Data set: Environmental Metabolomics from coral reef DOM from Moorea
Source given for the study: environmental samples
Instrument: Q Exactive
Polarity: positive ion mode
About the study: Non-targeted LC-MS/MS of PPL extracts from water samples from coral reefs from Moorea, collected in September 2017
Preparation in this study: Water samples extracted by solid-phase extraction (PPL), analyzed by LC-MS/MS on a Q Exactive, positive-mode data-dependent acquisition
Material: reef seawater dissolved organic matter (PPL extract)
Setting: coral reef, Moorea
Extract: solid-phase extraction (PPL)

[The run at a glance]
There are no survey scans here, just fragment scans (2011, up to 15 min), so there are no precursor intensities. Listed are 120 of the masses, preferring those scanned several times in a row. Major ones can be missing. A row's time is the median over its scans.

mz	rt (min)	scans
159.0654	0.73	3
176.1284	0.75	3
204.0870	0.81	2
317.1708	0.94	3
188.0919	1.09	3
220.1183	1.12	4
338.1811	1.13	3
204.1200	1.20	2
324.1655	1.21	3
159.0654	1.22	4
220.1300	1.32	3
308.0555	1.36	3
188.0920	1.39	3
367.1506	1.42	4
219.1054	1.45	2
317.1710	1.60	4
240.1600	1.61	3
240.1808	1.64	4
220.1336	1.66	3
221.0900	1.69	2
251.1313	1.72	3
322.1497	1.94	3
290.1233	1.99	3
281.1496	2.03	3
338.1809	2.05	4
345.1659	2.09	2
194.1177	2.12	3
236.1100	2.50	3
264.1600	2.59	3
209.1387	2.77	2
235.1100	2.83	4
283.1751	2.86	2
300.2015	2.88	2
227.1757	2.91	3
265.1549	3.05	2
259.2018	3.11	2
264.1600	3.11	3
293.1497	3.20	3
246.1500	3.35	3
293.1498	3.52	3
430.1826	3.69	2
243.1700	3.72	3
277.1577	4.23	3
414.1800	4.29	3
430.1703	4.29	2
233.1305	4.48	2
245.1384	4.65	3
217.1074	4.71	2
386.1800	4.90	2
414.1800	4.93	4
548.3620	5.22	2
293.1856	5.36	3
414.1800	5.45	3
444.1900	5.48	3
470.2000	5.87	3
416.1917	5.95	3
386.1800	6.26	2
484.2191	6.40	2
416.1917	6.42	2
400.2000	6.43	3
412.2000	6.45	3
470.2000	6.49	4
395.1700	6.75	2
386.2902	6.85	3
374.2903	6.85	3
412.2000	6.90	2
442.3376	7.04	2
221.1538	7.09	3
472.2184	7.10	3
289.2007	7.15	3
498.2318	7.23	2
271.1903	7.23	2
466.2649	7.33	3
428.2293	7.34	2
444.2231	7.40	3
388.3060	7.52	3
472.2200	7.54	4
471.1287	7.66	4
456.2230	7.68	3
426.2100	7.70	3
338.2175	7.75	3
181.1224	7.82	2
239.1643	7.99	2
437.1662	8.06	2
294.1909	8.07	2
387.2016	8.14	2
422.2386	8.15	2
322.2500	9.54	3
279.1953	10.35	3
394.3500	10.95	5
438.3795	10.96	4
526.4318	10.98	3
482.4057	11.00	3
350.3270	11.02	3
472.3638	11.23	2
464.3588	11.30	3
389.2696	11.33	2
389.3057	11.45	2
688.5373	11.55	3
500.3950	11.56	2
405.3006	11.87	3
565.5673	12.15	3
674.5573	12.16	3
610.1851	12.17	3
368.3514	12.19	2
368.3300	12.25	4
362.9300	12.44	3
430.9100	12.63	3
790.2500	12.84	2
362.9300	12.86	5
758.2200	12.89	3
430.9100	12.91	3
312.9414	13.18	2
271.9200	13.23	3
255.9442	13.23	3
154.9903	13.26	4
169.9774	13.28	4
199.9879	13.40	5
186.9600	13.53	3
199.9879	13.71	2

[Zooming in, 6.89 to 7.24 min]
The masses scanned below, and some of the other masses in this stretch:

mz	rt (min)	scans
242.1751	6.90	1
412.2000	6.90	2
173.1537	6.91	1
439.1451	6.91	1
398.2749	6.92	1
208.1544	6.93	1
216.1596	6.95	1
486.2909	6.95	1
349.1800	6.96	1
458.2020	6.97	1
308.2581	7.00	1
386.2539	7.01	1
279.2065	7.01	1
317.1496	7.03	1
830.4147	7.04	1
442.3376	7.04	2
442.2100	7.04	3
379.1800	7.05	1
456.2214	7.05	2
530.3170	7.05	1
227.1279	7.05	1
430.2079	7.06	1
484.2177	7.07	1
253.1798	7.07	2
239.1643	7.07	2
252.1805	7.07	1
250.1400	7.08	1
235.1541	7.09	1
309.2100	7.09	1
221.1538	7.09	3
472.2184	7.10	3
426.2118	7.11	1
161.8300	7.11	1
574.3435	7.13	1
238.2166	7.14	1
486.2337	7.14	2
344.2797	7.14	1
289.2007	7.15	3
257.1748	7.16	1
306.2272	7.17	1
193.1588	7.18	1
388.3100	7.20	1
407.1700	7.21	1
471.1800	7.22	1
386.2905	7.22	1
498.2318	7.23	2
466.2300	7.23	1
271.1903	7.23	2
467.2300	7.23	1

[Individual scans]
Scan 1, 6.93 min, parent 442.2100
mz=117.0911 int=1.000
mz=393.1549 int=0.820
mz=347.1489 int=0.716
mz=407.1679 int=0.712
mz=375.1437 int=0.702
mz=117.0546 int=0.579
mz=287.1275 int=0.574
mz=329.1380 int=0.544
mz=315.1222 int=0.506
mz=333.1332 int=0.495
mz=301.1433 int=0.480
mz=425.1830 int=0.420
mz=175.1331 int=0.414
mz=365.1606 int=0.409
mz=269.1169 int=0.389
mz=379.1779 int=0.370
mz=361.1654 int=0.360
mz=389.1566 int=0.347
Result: Neutral losses: NH3 to 425.1830. Fragments with one fitting formula: 117.0911 C6H13O2+, 117.0546 C5H9O3+. Formula: undetermined. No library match.

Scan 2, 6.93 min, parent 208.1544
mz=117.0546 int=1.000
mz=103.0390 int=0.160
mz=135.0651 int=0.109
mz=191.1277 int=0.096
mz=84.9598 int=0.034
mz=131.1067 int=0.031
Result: C9H22NO4+; most likely C9H18O4 as [M+NH4]+. No structure assigned. Some main peaks are unassigned, so the spectrum may be mixed.

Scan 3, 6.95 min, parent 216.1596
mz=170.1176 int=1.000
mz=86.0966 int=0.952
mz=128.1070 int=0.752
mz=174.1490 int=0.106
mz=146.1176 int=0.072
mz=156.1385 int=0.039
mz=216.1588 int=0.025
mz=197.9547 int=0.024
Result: C11H21NO3, seen as [M+H]+; assigned to Ethyl 3-(N-butylacetamido)propionate, CCCCN(CCC(=O)OCC)C(C)=O. Likely class: Carboxylic acids and derivatives.
Fragment ions: 86.0966 = C5H12N+ | 128.1070 = C7H14NO+ (*CN(CCCC)C(C)=O) | 146.1176 = C7H16NO2+ loss of C4H6O | 170.1176 = C9H16NO2+ loss of C2H6O | 174.1490 = C9H20NO2+ loss of C2H2O | 216.1588 = precursor
Possible structures for C11H21NO3 [M+H]+ (probability): Ethyl 3-(N-butylacetamido)propionate, CCCCN(CCC(=O)OCC)C(C)=O (96%) | not listed (4%)

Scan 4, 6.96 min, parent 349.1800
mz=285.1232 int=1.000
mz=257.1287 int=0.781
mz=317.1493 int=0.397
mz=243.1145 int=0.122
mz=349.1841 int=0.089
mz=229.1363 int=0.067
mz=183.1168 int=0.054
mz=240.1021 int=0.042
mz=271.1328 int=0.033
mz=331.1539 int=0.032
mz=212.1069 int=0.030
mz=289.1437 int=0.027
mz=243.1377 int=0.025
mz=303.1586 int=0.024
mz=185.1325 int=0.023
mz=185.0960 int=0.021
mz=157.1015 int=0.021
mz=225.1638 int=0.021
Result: Likely metal adduct ion.

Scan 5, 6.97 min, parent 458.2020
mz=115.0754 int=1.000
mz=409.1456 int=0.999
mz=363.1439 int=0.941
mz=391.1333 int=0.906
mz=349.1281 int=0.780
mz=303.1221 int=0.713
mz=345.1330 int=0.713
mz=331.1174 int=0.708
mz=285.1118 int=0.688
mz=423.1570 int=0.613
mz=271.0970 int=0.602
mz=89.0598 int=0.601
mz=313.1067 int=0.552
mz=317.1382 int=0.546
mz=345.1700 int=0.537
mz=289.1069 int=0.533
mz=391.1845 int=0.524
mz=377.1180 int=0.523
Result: Composition C21H32NO10+; not identified further.
Fragment ions: 89.0598 = C4H9O2+ | 115.0754 = C6H11O2+ | 313.1067 = C18H17O5+ | 317.1382 = C18H21O5+ | 331.1174 = C18H19O6+ | 345.1330 = C19H21O6+ | 345.1700 = C20H25O5+ | 349.1281 = C18H21O7+ | 363.1439 = C19H23O7+ | 391.1845 = C17H29NO9+•

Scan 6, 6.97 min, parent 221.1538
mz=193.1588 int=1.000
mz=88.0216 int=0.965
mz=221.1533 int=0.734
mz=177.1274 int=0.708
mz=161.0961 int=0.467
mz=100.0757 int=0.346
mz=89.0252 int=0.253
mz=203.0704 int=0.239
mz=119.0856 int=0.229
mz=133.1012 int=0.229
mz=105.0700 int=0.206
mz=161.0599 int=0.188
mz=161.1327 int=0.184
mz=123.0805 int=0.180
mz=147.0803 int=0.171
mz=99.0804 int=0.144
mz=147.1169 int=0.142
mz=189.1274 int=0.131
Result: Composition C14H21O2+; not identified further.
Fragment ions: 99.0804 = C6H11O+ | 105.0700 = C8H9+ | 119.0856 = C9H11+ | 123.0805 = C8H11O+ loss of C6H10O | 133.1012 = C10H13+ loss of C4H8O2 | 147.0803 = C10H11O+ loss of C4H10O | 147.1169 = C11H15+ loss of C3H6O2 | 161.0961 = C11H13O+ loss of C3H8O | 161.1327 = C12H17+ loss of C2H4O2 | 177.1274 = C12H17O+ loss of C2H4O | 189.1274 = C13H17O+ loss of CH4O | 193.1588 = C13H21O+ loss of CO | 221.1533 = precursor

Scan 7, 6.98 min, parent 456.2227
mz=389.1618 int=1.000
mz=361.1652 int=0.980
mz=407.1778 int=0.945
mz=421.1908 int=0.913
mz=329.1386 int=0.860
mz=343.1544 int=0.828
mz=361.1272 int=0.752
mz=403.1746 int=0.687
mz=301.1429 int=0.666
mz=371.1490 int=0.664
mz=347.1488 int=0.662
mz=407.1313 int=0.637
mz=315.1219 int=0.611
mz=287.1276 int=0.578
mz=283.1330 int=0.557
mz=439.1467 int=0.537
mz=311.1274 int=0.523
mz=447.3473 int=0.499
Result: C22H34NO9+; most likely C22H30O9 as [M+NH4]+. No structure assigned.

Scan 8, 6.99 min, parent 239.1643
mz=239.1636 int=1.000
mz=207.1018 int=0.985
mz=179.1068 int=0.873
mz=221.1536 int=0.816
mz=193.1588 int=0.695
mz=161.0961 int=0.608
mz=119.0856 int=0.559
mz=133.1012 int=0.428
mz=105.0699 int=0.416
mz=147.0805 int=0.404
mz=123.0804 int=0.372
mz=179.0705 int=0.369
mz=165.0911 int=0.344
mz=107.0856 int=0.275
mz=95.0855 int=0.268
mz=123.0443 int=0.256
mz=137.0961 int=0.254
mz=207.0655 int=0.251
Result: C14H23O3+; most likely C14H22O3 as [M+H]+. No structure assigned.
Fragment ions: 95.0855 = C7H11+ | 105.0699 = C8H9+ | 107.0856 = C8H11+ | 119.0856 = C9H11+ | 123.0443 = C7H7O2+ | 123.0804 = C8H11O+ | 133.1012 = C10H13+ | 137.0961 = C9H13O+ | 161.0961 = C11H13O+ | 165.0911 = C10H13O2+ loss of C4H10O | 179.1068 = C11H15O2+ loss of C3H8O | 193.1588 = C13H21O+ loss of CH2O2 | 221.1536 = C14H21O2+ loss of H2O | 239.1636 = precursor

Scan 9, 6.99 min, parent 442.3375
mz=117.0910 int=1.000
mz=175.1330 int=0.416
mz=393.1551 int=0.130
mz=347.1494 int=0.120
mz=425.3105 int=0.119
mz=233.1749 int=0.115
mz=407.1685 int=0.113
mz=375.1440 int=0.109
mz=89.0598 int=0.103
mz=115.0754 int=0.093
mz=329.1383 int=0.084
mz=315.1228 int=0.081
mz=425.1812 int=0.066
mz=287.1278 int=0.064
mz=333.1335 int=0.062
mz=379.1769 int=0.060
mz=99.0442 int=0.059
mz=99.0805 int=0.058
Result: [M+NH4]+ of C21H44O8; probably PPG (7), CC(O)COC(C)COC(C)COC(C)COC(C)COC(C)COC(C)CO or a near isomer. Likely class: Organooxygen compounds.
Fragment ions: 89.0598 = C4H9O2+ | 99.0442 = C5H7O2+ | 99.0805 = C6H11O+ | 115.0754 = C6H11O2+ | 117.0910 = C6H13O2+ | 175.1330 = C9H19O3+ | 233.1749 = C12H25O4+ | 425.3105 = C21H45O8+ loss of NH3
Possible structures for C21H44O8 [M+NH4]+ (probability): PPG (7), CC(O)COC(C)COC(C)COC(C)COC(C)COC(C)COC(C)CO (16%) | not listed (84%)

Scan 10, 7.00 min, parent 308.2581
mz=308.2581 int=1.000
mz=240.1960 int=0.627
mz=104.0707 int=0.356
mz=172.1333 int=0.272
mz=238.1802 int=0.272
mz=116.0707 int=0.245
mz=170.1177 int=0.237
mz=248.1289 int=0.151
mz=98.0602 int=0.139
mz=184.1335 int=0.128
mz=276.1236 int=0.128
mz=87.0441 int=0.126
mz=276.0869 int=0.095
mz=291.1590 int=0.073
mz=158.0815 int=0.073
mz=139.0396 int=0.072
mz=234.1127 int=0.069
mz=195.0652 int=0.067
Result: Composition C19H34NO2+; not identified further. This scan alone may not settle the call.
Fragment ions: 87.0441 = C4H7O2+ | 98.0602 = C5H8NO+ | 104.0707 = C4H10NO2+ | 116.0707 = C5H10NO2+ | 170.1177 = C9H16NO2+ | 172.1333 = C9H18NO2+ | 184.1335 = C10H18NO2+ | 238.1802 = C14H24NO2+ loss of C5H10 | 240.1960 = C14H26NO2+ loss of C5H8 | 308.2581 = precursor

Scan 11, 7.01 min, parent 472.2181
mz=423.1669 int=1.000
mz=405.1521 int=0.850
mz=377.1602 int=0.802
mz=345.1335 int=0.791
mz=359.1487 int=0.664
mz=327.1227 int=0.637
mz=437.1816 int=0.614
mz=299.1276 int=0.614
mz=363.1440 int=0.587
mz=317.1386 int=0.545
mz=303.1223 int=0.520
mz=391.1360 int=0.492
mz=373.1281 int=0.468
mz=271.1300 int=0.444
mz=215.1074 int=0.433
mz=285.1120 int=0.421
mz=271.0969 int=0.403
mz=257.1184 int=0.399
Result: C22H34NO10+; most likely C22H30O10 as [M+NH4]+. No structure assigned.
Fragment ions: 215.1074 = C14H15O2+ | 257.1184 = C16H17O3+ | 327.1227 = C19H19O5+ | 345.1335 = C19H21O6+ | 359.1487 = C20H23O6+ | 363.1440 = C19H23O7+ | 373.1281 = C20H21O7+ | 377.1602 = C20H25O7+ | 437.1816 = C22H29O9+ loss of H2O + NH3

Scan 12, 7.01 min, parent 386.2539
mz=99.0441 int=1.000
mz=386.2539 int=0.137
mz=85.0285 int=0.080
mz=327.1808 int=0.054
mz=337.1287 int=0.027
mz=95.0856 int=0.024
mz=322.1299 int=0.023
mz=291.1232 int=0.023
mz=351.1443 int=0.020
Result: Tentative composition C20H36NO6+.
Fragment ions: 85.0285 = C4H5O2+ | 99.0441 = C5H7O2+ | 327.1808 = C17H27O6+ loss of C3H9N | 386.2539 = precursor

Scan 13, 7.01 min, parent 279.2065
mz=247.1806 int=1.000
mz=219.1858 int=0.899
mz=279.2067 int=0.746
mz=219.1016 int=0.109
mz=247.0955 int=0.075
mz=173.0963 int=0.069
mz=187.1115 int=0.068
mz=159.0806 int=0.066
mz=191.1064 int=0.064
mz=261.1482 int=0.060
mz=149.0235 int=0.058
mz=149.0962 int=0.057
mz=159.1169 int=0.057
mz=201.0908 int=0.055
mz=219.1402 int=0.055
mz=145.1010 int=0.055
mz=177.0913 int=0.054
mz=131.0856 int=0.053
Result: Tentative composition C16H27N2O2+. This scan alone may not settle the call.
Fragment ions: 131.0856 = C10H11+ | 145.1010 = C11H13+ | 149.0962 = C10H13O+ | 159.1169 = C12H15+ | 177.0913 = C11H13O2+ | 187.1115 = C13H15O+ | 191.1064 = C12H15O2+ loss of C4H12N2 | 219.1858 = C14H23N2+ loss of C2H4O2 | 247.1806 = C15H23N2O+ loss of CH4O | 279.2067 = precursor

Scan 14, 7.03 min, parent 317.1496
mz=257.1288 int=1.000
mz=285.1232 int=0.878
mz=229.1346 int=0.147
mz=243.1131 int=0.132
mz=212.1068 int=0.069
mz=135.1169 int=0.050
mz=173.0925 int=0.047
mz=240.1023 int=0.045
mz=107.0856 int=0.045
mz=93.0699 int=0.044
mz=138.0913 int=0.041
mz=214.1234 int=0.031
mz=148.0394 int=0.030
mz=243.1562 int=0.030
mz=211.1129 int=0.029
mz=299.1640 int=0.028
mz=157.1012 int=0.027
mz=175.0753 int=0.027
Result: C17H21N2O4+; most likely C17H20N2O4 as [M+H]+. No structure assigned.
Fragment ions: 93.0699 = C7H9+ | 107.0856 = C8H11+ | 135.1169 = C10H15+ | 138.0913 = C8H12NO+ | 173.0925 = C7H13N2O3+ | 212.1068 = C14H14NO+ | 229.1346 = C14H17N2O+ loss of C3H4O3 | 240.1023 = C15H14NO2+ loss of C2H7NO2 | 243.1131 = C14H15N2O2+ loss of C3H6O2 | 257.1288 = C15H17N2O2+ loss of C2H4O2 | 285.1232 = C16H17N2O3+ loss of CH4O

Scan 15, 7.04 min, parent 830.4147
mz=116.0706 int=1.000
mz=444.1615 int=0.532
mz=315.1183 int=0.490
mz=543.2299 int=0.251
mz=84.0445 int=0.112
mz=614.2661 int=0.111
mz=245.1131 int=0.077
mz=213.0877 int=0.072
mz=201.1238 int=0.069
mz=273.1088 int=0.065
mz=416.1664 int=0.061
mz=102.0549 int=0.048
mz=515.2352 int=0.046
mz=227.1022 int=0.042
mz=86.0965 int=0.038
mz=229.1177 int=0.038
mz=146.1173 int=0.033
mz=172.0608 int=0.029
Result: Fragments with one fitting formula: 116.0706 C5H10NO2+, 84.0445 C4H6NO+. Formula: undetermined. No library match.

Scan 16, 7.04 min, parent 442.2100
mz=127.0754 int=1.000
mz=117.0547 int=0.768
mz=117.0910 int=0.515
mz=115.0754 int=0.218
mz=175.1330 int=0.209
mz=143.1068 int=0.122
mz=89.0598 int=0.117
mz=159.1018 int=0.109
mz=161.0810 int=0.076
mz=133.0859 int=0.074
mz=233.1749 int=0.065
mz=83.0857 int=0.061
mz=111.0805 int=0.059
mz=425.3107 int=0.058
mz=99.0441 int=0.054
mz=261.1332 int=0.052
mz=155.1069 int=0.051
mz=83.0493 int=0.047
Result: Fragments with one fitting formula: 161.0810 C7H13O4+, 159.1018 C8H15O3+, 155.1069 C9H15O2+, 143.1068 C8H15O2+, 133.0859 C6H13O3+, 127.0754 C7H11O2+, 117.0910 C6H13O2+, 117.0547 C5H9O3+, 115.0754 C6H11O2+, 111.0805 C7H11O+, 99.0441 C5H7O2+, 89.0598 C4H9O2+, 83.0857 C6H11+. Formula candidates: C21H33ClN3O5+, score 0.11. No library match.

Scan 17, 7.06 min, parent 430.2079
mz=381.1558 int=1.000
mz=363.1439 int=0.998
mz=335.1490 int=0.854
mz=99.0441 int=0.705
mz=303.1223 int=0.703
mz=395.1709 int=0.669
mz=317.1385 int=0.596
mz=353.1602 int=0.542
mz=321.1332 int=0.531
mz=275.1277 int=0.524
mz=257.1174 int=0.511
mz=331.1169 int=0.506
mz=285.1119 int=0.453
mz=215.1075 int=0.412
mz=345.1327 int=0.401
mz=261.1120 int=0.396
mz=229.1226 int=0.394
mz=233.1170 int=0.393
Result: C20H32NO9+; most likely C20H28O9 as [M+NH4]+. No structure assigned.
Fragment ions: 99.0441 = C5H7O2+ | 215.1075 = C14H15O2+ | 229.1226 = C15H17O2+ | 233.1170 = C14H17O3+ | 285.1119 = C17H17O4+ | 303.1223 = C17H19O5+ | 317.1385 = C18H21O5+ | 321.1332 = C17H21O6+ | 331.1169 = C18H19O6+ | 335.1490 = C18H23O6+ | 345.1327 = C19H21O6+ | 353.1602 = C18H25O7+ loss of C2H7NO2 | 363.1439 = C19H23O7+ | 381.1558 = C19H25O8+ | 395.1709 = C20H27O8+ loss of H2O + NH3

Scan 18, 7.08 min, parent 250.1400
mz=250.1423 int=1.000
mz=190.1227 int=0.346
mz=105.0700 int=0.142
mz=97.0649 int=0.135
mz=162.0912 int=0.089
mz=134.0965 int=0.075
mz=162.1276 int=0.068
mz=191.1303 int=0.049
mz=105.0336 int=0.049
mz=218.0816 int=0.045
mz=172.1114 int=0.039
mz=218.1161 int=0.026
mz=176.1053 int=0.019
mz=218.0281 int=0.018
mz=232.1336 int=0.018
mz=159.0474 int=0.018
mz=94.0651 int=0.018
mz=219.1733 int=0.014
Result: Fragments with one fitting formula: 97.0649 C6H9O+, 94.0651 C6H8N+. Formula: undetermined. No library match.

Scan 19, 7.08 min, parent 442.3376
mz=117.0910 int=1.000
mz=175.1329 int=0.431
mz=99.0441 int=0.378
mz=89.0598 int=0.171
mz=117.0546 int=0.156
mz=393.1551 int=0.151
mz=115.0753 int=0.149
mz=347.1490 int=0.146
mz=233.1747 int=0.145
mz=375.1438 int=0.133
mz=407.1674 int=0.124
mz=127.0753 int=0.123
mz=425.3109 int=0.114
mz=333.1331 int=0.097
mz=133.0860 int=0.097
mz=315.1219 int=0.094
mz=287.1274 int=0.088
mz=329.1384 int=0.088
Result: Tentatively PPG (7), CC(O)COC(C)COC(C)COC(C)COC(C)COC(C)COC(C)CO or a related isomer (C21H44O8, [M+NH4]+).
Fragment ions: 89.0598 = C4H9O2+ | 99.0441 = C5H7O2+ | 115.0753 = C6H11O2+ | 117.0546 = C5H9O3+ | 117.0910 = C6H13O2+ | 127.0753 = C7H11O2+ | 133.0860 = C6H13O3+ | 175.1329 = C9H19O3+ | 233.1747 = C12H25O4+ | 425.3109 = C21H45O8+ loss of NH3
Possible structures for C21H44O8 [M+NH4]+ (probability): PPG (7), CC(O)COC(C)COC(C)COC(C)COC(C)COC(C)COC(C)CO (8%) | OCCCOCCCOCCCOCCCOCCCOCCCOCCCO (3%) | not listed (89%)

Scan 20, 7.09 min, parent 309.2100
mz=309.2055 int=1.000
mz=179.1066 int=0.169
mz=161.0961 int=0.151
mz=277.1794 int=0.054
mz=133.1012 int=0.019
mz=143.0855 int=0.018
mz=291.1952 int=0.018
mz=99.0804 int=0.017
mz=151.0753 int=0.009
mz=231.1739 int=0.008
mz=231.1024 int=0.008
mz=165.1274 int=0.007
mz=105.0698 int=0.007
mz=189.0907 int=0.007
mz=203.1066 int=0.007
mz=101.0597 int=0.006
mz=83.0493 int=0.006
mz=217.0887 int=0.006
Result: Fragments with one fitting formula: 133.1012 C10H13+, 99.0804 C6H11O+. Formula: undetermined. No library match.

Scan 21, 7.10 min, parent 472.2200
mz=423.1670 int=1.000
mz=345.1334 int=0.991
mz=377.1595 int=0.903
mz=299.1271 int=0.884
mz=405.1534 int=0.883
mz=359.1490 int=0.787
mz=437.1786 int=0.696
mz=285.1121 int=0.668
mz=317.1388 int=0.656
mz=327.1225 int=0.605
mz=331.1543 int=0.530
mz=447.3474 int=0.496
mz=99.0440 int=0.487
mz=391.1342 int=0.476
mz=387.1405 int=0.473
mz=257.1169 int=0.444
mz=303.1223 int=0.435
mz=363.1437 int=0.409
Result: Composition C22H34NO10+; not identified further.
Fragment ions: 99.0440 = C5H7O2+ | 257.1169 = C16H17O3+ | 327.1225 = C19H19O5+ | 331.1543 = C19H23O5+ | 345.1334 = C19H21O6+ | 359.1490 = C20H23O6+ | 363.1437 = C19H23O7+ | 377.1595 = C20H25O7+

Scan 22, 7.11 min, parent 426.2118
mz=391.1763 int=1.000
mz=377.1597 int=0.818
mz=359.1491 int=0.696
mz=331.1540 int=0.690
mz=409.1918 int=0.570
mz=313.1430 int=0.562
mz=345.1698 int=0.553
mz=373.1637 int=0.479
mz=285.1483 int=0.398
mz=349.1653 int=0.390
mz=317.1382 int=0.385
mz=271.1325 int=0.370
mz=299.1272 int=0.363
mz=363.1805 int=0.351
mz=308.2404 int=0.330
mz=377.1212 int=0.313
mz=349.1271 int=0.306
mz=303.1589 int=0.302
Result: Composition C21H32NO8+; not identified further.
Fragment ions: 285.1483 = C18H21O3+ | 299.1272 = C18H19O4+ | 303.1589 = C18H23O4+ | 313.1430 = C19H21O4+ | 317.1382 = C18H21O5+ | 331.1540 = C19H23O5+ | 345.1698 = C20H25O5+ | 349.1653 = C19H25O6+ loss of C2H7NO2 | 359.1491 = C20H23O6+ | 363.1805 = C20H27O6+ loss of CH5NO2 | 377.1597 = C20H25O7+ | 391.1763 = C21H27O7+ loss of H2O + NH3

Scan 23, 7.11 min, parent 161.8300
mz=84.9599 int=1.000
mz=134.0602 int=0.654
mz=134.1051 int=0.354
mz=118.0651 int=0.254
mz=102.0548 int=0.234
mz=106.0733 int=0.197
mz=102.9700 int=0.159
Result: Formula: undetermined. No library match.

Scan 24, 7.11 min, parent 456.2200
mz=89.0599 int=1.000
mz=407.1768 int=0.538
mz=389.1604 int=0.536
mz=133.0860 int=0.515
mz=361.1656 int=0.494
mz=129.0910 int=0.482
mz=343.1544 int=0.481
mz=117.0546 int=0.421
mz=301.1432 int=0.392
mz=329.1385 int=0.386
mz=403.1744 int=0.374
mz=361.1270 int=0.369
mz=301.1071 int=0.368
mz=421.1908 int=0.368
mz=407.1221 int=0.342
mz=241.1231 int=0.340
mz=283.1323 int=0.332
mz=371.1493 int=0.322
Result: Fragments with one fitting formula: 133.0860 C6H13O3+, 129.0910 C7H13O2+, 117.0546 C5H9O3+, 89.0599 C4H9O2+. Often a marker: 133.0860 (polyethylene glycol unit), 89.0599 (polyethylene glycol unit); isomers are possible. Formula: undetermined. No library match.

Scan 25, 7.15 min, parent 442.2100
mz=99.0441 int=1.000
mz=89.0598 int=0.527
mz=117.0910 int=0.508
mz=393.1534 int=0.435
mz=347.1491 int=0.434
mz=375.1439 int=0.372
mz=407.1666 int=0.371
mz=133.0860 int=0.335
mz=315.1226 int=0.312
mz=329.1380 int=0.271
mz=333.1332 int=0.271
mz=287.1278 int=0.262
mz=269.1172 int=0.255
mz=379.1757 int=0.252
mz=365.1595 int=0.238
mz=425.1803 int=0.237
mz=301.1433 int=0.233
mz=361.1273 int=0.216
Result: Fragments with one fitting formula: 133.0860 C6H13O3+, 117.0910 C6H13O2+, 99.0441 C5H7O2+, 89.0598 C4H9O2+. Often a marker: 133.0860 (polyethylene glycol unit), 89.0598 (polyethylene glycol unit); isomers are possible. Formula: undetermined. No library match.

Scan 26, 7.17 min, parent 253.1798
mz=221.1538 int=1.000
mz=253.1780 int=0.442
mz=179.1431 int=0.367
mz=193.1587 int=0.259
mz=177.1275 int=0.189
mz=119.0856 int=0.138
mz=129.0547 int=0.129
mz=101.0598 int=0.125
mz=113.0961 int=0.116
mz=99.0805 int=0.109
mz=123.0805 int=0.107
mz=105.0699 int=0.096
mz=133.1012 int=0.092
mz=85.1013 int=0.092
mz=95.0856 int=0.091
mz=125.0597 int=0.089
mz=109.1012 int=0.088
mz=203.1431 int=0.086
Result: C15H25O3+; most likely C15H24O3 as [M+H]+. No structure assigned. Likely class: Fatty Acyls.
Fragment ions: 85.1013 = C6H13+ | 95.0856 = C7H11+ | 99.0805 = C6H11O+ | 101.0598 = C5H9O2+ | 105.0699 = C8H9+ | 109.1012 = C8H13+ | 113.0961 = C7H13O+ | 119.0856 = C9H11+ | 123.0805 = C8H11O+ | 125.0597 = C7H9O2+ | 129.0547 = C6H9O3+ | 133.1012 = C10H13+ | 177.1275 = C12H17O+ loss of C3H8O2 | 179.1431 = C12H19O+ loss of C3H6O2 | 193.1587 = C13H21O+ loss of C2H4O2 | 203.1431 = C14H19O+ | 221.1538 = C14H21O2+ loss of CH4O | 253.1780 = precursor

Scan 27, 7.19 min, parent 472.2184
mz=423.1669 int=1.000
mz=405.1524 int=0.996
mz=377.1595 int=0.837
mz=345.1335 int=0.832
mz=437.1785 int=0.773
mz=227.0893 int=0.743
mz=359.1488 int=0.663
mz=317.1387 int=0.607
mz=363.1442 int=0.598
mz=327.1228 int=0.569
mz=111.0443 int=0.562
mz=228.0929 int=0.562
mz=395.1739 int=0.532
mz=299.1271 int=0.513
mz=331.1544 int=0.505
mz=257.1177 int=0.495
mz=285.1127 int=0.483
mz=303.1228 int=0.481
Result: C22H34NO10+; most likely C22H30O10 as [M+NH4]+. No structure assigned.

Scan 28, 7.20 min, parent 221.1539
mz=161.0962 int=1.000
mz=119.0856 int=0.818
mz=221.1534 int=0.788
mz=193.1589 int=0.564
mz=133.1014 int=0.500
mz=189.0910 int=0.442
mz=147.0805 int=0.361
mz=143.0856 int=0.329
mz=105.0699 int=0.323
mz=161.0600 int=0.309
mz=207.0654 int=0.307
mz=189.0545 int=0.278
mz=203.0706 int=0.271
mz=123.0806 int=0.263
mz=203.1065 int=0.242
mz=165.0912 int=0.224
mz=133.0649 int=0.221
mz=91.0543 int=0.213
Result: This mass peaks at the same time as that of scan 8, and together they fit one molecule, C14H22O3, as [M+H]+ there and [M+H-H2O]+ here. So this ion is probably C14H21O2+.
Fragment ions: 91.0543 = C7H7+ | 105.0699 = C8H9+ | 119.0856 = C9H11+ | 123.0806 = C8H11O+ loss of C6H10O | 133.0649 = C9H9O+ loss of C5H12O | 133.1014 = C10H13+ loss of C4H8O2 | 143.0856 = C11H11+ | 147.0805 = C10H11O+ loss of C4H10O | 161.0962 = C11H13O+ loss of C3H8O | 165.0912 = C10H13O2+ loss of C4H8 | 193.1589 = C13H21O+ loss of CO | 221.1534 = precursor

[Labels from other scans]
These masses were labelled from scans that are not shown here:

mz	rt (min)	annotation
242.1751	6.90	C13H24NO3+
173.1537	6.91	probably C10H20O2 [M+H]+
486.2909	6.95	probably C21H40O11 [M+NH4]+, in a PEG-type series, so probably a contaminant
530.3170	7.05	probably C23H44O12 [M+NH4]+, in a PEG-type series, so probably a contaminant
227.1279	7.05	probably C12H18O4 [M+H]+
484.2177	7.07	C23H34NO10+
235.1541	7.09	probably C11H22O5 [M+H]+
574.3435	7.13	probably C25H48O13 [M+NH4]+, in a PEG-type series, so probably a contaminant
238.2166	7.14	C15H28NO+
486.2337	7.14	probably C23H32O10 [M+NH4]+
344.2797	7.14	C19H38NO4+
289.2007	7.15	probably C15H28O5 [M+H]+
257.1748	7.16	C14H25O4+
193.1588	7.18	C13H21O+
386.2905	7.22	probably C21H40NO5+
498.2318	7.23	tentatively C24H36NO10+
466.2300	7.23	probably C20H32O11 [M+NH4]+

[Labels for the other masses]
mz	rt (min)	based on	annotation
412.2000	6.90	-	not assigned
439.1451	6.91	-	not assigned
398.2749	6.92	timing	probably [2M+NH4]+ of the molecule that gives 208.1544 (C9H18O4)
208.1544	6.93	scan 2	probably C9H18O4 [M+NH4]+ (the spectrum may be mixed)
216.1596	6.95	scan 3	Ethyl 3-(N-butylacetamido)propionate, C11H21NO3 [M+H]+
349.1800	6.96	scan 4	probably a metal adduct ion
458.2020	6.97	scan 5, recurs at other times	C21H32NO10+ (perhaps background, or a peak's tail)
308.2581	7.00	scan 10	probably C19H34NO2+
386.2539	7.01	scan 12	tentatively C20H36NO6+
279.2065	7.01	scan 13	tentatively C16H27N2O2+
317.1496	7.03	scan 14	probably C17H20N2O4 [M+H]+
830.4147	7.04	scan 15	not assigned
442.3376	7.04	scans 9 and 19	likely PPG (7) or an isomer, C21H44O8 [M+NH4]+, usually a lab contaminant
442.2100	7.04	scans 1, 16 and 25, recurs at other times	not assigned (perhaps background, or a peak's tail)
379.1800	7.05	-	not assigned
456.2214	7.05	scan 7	probably C22H30O9 [M+NH4]+
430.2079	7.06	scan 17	probably C20H28O9 [M+NH4]+
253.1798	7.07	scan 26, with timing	probably [M+H-2H2O]+ of the molecule that gives 289.2007 (C15H28O5)
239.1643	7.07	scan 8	probably C14H22O3 [M+H]+
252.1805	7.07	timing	probably [M+NH4]+ of the molecule that gives 235.1541 (C11H22O5)
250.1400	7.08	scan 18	not assigned
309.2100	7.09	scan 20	not assigned
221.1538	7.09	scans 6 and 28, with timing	probably [M+H-H2O]+ of the molecule that gives 239.1643 (C14H22O3)
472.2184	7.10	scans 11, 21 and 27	probably C22H30O10 [M+NH4]+
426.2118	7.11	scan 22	C21H32NO8+
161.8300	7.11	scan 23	not assigned
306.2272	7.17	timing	probably [M+NH4]+ of the molecule that gives 289.2007 (C15H28O5)
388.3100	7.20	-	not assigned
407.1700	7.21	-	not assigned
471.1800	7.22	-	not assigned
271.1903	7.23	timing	probably [M+H-H2O]+ of the molecule that gives 289.2007 (C15H28O5)
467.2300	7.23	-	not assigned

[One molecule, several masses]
- At 6.93 min, 2 masses probably come from one molecule, C9H18O4: 208.1544 [M+NH4]+ and 398.2749 [2M+NH4]+.
- At 7.07 min, 2 masses probably come from one molecule, C14H22O3: 239.1643 [M+H]+ and 221.1538 [M+H-H2O]+.
- At 7.09 min, 2 masses probably come from one molecule, C11H22O5: 235.1541 [M+H]+ and 252.1805 [M+NH4]+.
- At 7.15 min, 4 masses probably come from one molecule, C15H28O5: 289.2007 [M+H]+, 306.2272 [M+NH4]+, 271.1903 [M+H-H2O]+ and 253.1798 [M+H-2H2O]+.